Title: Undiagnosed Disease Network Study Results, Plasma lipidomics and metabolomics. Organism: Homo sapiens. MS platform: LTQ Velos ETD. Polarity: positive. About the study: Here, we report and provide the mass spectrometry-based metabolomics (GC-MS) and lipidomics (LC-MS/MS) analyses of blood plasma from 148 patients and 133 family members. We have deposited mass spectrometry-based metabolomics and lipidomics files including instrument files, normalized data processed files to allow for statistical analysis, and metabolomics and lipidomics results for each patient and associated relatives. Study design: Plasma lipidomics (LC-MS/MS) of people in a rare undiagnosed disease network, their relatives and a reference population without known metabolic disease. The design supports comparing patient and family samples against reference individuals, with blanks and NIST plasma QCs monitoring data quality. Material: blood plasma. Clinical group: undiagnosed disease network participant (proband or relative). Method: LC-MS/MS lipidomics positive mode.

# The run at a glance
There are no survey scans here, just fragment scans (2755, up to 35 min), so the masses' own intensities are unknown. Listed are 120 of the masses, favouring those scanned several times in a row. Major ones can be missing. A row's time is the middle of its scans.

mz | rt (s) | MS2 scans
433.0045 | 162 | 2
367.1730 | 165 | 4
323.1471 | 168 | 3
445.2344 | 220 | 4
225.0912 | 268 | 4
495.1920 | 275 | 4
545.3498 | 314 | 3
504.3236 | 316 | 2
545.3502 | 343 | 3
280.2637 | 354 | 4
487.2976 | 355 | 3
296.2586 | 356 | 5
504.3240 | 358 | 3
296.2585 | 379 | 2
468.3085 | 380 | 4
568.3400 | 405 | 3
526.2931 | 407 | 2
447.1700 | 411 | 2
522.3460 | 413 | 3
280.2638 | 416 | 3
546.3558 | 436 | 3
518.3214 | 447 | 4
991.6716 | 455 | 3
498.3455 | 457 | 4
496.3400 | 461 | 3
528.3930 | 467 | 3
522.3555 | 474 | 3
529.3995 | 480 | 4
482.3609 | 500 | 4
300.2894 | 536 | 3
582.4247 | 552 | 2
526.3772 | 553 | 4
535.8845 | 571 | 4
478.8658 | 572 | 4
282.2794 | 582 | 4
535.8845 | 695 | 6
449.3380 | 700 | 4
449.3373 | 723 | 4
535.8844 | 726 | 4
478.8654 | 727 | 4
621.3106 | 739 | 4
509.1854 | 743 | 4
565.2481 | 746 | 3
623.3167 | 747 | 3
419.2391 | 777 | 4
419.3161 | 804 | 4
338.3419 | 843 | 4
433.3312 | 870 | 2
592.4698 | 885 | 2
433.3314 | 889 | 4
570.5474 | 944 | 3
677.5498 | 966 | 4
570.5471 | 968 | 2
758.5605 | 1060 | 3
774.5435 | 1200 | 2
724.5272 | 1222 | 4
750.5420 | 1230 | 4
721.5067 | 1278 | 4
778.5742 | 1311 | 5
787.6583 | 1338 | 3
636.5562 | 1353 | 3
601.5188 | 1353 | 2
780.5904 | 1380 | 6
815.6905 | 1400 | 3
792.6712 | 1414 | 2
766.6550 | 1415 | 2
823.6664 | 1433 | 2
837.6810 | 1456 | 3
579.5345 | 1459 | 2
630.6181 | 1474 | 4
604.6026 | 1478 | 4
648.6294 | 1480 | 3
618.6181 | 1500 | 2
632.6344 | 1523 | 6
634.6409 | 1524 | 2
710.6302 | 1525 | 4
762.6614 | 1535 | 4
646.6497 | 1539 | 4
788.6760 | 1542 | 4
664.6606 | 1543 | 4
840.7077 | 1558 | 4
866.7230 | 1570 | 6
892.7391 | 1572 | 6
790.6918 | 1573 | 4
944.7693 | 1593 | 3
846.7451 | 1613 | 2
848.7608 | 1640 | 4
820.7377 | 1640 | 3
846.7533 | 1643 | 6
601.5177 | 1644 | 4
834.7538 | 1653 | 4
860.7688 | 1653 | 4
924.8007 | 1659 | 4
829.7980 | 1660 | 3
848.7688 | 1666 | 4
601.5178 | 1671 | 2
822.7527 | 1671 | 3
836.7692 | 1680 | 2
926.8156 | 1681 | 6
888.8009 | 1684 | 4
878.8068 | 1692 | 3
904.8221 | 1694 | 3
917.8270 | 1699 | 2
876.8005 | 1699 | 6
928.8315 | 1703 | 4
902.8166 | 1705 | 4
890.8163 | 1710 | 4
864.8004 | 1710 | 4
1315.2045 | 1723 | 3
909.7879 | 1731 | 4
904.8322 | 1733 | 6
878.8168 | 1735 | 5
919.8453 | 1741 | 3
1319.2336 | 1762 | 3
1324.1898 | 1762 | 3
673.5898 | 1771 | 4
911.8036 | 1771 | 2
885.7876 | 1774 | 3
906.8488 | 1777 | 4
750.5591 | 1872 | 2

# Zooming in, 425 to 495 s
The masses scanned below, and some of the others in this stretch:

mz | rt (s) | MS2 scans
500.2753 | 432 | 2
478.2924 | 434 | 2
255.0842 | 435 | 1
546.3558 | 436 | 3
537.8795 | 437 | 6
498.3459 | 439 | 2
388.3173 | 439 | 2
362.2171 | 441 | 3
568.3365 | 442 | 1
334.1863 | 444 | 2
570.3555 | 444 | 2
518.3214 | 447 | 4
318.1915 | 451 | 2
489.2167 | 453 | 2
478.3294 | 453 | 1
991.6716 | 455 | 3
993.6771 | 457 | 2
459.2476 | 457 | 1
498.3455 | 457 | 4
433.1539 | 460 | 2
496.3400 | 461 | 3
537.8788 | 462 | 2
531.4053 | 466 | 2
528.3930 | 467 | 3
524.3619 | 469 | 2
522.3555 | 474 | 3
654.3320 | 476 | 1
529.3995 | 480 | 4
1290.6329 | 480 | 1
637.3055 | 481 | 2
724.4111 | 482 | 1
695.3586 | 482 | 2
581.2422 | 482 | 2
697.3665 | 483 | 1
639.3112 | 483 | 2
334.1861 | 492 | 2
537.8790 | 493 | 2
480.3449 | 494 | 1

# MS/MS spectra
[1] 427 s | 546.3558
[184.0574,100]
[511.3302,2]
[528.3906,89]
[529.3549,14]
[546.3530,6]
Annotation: Composition C28H53NO7P+; not identified further. This scan alone may not settle the call.

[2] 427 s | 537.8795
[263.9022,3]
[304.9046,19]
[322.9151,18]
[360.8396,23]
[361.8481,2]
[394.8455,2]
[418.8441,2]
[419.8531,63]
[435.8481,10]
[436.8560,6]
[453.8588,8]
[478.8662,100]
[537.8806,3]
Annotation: Likely inorganic or metal-containing ion. (p = 0.80)

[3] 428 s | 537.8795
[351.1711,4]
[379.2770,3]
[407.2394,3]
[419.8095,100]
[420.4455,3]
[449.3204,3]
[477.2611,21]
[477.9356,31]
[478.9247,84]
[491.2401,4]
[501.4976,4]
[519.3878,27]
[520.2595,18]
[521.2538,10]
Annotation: Likely inorganic or metal-containing ion. This scan alone may not settle the call. (p = 0.78)

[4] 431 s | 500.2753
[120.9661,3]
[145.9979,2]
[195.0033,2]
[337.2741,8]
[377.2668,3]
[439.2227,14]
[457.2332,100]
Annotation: Tentatively the lipid LPE 18:2 (C23H44NO7P, [M+Na]+). (p = 0.53).
Assigned peaks:
  337.2741 C21H37O3+
  439.2227 C21H37NaO6P+ loss of C2H7NO
  457.2332 C21H39NaO7P+ loss of C2H5N

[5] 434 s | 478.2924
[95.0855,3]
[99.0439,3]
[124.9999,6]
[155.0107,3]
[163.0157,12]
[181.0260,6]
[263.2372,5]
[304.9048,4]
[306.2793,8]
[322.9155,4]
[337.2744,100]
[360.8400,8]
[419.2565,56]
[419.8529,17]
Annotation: Appears at about the same time as scan 4, and together they fit one molecule, C23H44NO7P, as [M+Na]+ there and [M+H]+ here. Lipid: LPE 18:2 (C23H44NO7P, [M+H]+).
Assigned peaks:
  163.0157 C5H8O4P+
  181.0260 C5H10O5P+
  263.2372 C18H31O+
  306.2793 C20H36NO+
  337.2744 C21H37O3+
  419.2565 C21H40O6P+ loss of C2H5NO

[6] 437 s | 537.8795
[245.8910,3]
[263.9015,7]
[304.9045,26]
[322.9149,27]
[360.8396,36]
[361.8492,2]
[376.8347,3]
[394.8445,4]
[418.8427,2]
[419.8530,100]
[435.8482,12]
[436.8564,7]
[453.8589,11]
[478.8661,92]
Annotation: Likely inorganic or metal-containing ion. (p = 0.80)

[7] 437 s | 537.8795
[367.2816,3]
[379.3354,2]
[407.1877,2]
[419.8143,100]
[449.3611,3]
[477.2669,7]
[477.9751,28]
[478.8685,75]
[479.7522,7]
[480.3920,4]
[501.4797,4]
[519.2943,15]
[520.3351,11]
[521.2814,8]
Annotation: Likely inorganic or metal-containing ion. (p = 0.80)

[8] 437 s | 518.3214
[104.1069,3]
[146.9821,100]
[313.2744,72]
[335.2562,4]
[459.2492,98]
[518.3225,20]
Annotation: Tentatively the lipid LPC 16:0 (C24H50NO7P, [M+Na]+). (p = 0.64).
Assigned peaks:
  146.9821 C2H5NaO4P+
  313.2744 C19H37O3+
  459.2492 C21H41NaO7P+ loss of C3H9N
  518.3225 C24H50NNaO7P+ (precursor)

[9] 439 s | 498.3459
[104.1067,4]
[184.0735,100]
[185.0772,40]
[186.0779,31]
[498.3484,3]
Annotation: Ion formula probably C24H51NO7P+. The selected precursor is its M+2 isotope peak. (p = 0.73)

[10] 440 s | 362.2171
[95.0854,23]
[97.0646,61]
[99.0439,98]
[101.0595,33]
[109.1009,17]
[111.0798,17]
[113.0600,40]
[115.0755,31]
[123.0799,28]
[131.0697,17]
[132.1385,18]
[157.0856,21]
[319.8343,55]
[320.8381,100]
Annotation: C17H32NO7+; most likely C17H28O7 as [M+NH4]+. No structure assigned. This scan alone may not settle the call. (p = 0.75).
Assigned peaks:
  95.0854 C7H11+
  97.0646 C6H9O+
  99.0439 C5H7O2+
  101.0595 C5H9O2+
  109.1009 C8H13+
  111.0798 C7H11O+
  113.0600 C6H9O2+
  115.0755 C6H11O2+
  123.0799 C8H11O+
  131.0697 C6H11O3+
  157.0856 C8H13O3+

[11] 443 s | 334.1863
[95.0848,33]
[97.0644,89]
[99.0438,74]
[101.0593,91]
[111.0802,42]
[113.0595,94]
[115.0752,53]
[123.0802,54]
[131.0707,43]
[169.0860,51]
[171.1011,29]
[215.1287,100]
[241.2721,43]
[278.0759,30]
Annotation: C15H28NO7+; most likely C15H24O7 as [M+NH4]+. No structure assigned. This scan alone may not settle the call. (p = 0.75).
Assigned peaks:
  95.0848 C7H11+
  97.0644 C6H9O+
  99.0438 C5H7O2+
  101.0593 C5H9O2+
  111.0802 C7H11O+
  113.0595 C6H9O2+
  115.0752 C6H11O2+
  123.0802 C8H11O+
  131.0707 C6H11O3+
  169.0860 C9H13O3+
  171.1011 C9H15O3+
  215.1287 C11H19O4+

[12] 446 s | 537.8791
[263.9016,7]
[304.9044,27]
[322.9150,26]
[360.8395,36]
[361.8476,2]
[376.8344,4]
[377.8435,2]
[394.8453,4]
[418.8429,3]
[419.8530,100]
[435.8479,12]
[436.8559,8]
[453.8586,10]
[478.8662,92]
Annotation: Likely inorganic or metal-containing ion. (p = 0.80)

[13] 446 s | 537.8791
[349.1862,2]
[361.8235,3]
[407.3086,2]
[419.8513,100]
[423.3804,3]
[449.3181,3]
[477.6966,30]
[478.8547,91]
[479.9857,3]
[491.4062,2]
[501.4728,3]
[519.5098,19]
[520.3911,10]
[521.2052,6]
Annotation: Likely inorganic or metal-containing ion. This scan alone may not settle the call. (p = 0.78)

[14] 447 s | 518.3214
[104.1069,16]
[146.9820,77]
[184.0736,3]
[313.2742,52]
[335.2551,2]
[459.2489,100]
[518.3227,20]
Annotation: Tentatively the lipid LPC 16:0 (C24H50NO7P, [M+Na]+). (p = 0.64).
Assigned peaks:
  104.1069 C5H14NO+
  146.9820 C2H5NaO4P+
  313.2742 C19H37O3+
  459.2489 C21H41NaO7P+ loss of C3H9N
  518.3227 C24H50NNaO7P+ (precursor)

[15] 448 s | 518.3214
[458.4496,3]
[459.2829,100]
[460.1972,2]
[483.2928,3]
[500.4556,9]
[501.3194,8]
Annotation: Ion formula probably C24H50NNaO7P+. This scan alone may not settle the call.

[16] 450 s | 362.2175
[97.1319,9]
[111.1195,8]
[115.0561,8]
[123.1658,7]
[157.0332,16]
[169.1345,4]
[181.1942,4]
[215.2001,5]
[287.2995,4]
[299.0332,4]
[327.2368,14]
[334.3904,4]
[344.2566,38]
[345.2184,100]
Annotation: Composition C17H32NO7+; not identified further. This scan alone may not settle the call.

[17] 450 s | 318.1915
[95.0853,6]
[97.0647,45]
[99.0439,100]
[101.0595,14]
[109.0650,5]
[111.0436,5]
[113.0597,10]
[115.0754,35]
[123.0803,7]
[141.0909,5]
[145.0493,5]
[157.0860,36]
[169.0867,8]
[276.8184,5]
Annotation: C15H28NO6+; most likely C15H24O6 as [M+NH4]+. No structure assigned. (p = 0.88).
Assigned peaks:
  95.0853 C7H11+
  97.0647 C6H9O+
  99.0439 C5H7O2+
  101.0595 C5H9O2+
  109.0650 C7H9O+
  111.0436 C6H7O2+
  113.0597 C6H9O2+
  115.0754 C6H11O2+
  123.0803 C8H11O+
  141.0909 C8H13O2+
  145.0493 C6H9O4+
  157.0860 C8H13O3+
  169.0867 C9H13O3+
Ranked candidates for C15H24O6 [M+NH4]+:
  11% CC=COC1C(C2COC(C)(C)O2)OC2OC(C)(C)OC21
  89% none of these

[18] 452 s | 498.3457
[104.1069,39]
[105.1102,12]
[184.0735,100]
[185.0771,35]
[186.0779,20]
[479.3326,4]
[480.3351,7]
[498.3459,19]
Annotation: Ion formula probably C24H51NO7P+. The selected precursor is its M+2 isotope peak. (p = 0.73)

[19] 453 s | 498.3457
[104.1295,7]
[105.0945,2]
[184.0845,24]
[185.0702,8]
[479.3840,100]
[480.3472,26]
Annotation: Ion formula probably C24H51NO7P+. The selected precursor is its M+2 isotope peak.

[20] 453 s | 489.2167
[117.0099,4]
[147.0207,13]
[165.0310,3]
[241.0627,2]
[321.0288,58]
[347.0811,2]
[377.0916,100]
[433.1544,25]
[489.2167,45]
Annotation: Losses from the precursor: C4H8 to 433.1544. Ranked ion formulas (unconfirmed): C23H39O7P2+ 0.37; C28H35NaO4P+ 0.09. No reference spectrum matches.

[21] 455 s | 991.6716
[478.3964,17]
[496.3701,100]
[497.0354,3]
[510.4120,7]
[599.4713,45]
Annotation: Composition C48H101N2O14P2+; not identified further. This scan alone may not settle the call. (p = 0.96)

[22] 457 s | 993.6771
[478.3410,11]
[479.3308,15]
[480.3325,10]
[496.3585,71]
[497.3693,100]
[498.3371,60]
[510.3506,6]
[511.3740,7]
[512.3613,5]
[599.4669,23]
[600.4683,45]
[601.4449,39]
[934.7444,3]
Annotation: Ion formula probably C48H101N2O14P2+. The selected precursor is its M+2 isotope peak. (p = 0.67)

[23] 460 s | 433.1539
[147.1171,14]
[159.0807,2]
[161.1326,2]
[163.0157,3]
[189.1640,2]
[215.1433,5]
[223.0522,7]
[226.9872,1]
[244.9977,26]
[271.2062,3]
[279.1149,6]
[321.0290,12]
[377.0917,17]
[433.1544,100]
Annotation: Losses from the precursor: C4H8 to 377.0917. Fragments with one fitting formula: 161.1326 C12H17+, 147.1171 C11H15+. Ranked ion formulas (unconfirmed): C19H31O7P2+ 0.33. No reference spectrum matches.

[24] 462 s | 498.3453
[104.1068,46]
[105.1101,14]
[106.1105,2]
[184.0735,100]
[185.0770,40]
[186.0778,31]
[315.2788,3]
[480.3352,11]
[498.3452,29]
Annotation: Losses from the precursor: H2O to 480.3352. Fragments with one fitting formula: 104.1068 C5H14NO+. Commonly read as 104.1068 (choline), though other structures fit. Formula: undetermined. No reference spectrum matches.

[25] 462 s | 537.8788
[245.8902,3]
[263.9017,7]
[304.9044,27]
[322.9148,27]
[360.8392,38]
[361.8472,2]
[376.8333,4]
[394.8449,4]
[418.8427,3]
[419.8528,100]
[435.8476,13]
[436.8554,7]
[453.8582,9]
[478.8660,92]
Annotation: Likely inorganic or metal-containing ion. (p = 0.80)

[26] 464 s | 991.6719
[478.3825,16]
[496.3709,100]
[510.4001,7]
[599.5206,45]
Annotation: Composition C48H101N2O14P2+; not identified further. This scan alone may not settle the call. (p = 0.97)

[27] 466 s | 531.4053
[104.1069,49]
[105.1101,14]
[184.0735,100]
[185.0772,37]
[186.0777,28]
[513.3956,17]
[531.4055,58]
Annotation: Losses from the precursor: H2O to 513.3956. Fragments with one fitting formula: 104.1069 C5H14NO+. Commonly read as 104.1069 (choline), though other structures fit. Formula: undetermined. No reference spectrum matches.

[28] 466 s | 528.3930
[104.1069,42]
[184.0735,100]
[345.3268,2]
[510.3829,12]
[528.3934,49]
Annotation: Losses from the precursor: H2O to 510.3829. Fragments with one fitting formula: 104.1069 C5H14NO+. Commonly read as 104.1069 (choline), though other structures fit. Ranked ion formulas (unconfirmed): C28H55N3O4P+ 0.08. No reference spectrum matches.

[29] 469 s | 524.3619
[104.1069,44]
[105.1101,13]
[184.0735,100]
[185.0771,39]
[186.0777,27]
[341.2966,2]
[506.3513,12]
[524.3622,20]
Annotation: Composition C26H53NO7P+; not identified further. The selected precursor is its M+2 isotope peak. (p = 0.92)

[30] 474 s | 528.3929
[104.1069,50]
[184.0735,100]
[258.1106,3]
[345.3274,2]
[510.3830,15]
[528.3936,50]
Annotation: Losses from the precursor: H2O to 510.3830. Fragments with one fitting formula: 104.1069 C5H14NO+. Commonly read as 104.1069 (choline), though other structures fit. Formula: undetermined. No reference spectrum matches.

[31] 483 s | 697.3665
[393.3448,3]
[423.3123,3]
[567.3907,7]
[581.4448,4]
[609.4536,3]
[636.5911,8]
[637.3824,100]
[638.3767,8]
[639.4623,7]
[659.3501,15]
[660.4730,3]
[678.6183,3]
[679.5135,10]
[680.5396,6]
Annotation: Ranked ion formulas (unconfirmed): C36H54N2NaO10+ 0.12. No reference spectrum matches.

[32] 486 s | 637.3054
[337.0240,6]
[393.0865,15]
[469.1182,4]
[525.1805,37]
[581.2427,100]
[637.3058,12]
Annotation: Ion formula probably C33H51O8P2+. Another ion of the same compound would help confirm this. (p = 0.67).
Assigned peaks:
  337.0240 C11H15O8P2+
  393.0865 C15H23O8P2+
  469.1182 C21H27O8P2+
  525.1805 C25H35O8P2+
  581.2427 C29H43O8P2+ loss of C4H8
  637.3058 C33H51O8P2+ (precursor)

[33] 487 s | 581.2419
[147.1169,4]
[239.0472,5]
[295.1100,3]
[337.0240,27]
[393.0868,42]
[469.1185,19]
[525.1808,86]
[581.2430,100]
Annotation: Losses from the precursor: C4H8 to 525.1808. Fragments with one fitting formula: 147.1169 C11H15+. Ranked ion formulas (unconfirmed): C29H43O8P2+ 0.14. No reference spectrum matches.

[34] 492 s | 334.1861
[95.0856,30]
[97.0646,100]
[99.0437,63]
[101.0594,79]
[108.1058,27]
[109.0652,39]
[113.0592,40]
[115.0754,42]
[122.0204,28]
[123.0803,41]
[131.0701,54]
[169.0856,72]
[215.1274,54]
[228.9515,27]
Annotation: Ion formula probably C15H28NO7+. The call may need more than this one scan. (p = 0.82).
Assigned peaks:
  95.0856 C7H11+
  97.0646 C6H9O+
  99.0437 C5H7O2+
  101.0594 C5H9O2+
  109.0652 C7H9O+
  113.0592 C6H9O2+
  115.0754 C6H11O2+
  123.0803 C8H11O+
  131.0701 C6H11O3+
  169.0856 C9H13O3+
  215.1274 C11H19O4+

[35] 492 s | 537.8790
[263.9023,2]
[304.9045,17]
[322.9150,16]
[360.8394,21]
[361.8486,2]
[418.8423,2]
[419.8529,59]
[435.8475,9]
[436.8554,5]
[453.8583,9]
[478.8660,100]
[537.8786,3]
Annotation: Likely inorganic or metal-containing ion. (p = 0.80)

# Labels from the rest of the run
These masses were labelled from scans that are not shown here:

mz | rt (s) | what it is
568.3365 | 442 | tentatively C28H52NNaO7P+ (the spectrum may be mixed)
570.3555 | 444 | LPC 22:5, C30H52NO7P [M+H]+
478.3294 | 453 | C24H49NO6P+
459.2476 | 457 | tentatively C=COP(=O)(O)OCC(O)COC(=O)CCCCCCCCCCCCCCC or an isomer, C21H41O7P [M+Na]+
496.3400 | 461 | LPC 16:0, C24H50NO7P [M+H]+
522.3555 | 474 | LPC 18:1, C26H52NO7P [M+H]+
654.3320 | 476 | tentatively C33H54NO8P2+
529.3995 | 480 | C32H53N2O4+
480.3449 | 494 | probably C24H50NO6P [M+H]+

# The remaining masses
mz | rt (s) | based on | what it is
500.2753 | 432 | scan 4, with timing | probably [M+Na]+ of the molecule that gives 478.2924 (LPE 18:2)
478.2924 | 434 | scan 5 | LPE 18:2, C23H44NO7P [M+H]+
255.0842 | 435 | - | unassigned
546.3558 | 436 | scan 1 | probably C28H53NO7P+
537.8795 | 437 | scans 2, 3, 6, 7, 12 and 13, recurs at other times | probably an inorganic or metal-containing ion (perhaps background, or a peak's tail)
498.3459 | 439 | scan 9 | perhaps an isotope peak of C24H51NO7P+
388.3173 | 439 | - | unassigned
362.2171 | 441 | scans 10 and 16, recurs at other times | probably C17H28O7 [M+NH4]+ (perhaps background, or a peak's tail)
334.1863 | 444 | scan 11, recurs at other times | probably C15H24O7 [M+NH4]+ (perhaps background, or a peak's tail)
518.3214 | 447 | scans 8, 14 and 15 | tentatively LPC 16:0, C24H50NO7P [M+Na]+
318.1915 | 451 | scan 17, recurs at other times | probably C15H24O6 [M+NH4]+ (perhaps background, or a peak's tail)
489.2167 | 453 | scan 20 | unassigned
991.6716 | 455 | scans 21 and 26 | probably C48H101N2O14P2+
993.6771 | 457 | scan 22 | perhaps an isotope peak of C48H101N2O14P2+
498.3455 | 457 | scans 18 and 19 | perhaps an isotope peak of C24H51NO7P+
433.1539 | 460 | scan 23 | unassigned
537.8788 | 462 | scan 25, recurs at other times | probably an inorganic or metal-containing ion (perhaps background, or a peak's tail)
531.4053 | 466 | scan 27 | unassigned
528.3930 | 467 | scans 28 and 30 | unassigned
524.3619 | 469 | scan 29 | perhaps an isotope peak of C26H53NO7P+
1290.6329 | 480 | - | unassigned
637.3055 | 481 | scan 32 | tentatively C33H51O8P2+
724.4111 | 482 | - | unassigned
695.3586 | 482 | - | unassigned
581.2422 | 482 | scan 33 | unassigned
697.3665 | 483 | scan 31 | unassigned
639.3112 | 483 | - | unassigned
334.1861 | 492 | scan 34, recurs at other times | tentatively C15H28NO7+ (perhaps background, or a peak's tail)
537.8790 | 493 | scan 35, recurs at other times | probably an inorganic or metal-containing ion (perhaps background, or a peak's tail)

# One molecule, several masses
- At 434 s, 2 masses probably come from one molecule, LPE 18:2 (C23H44NO7P): 478.2924 [M+H]+ and 500.2753 [M+Na]+.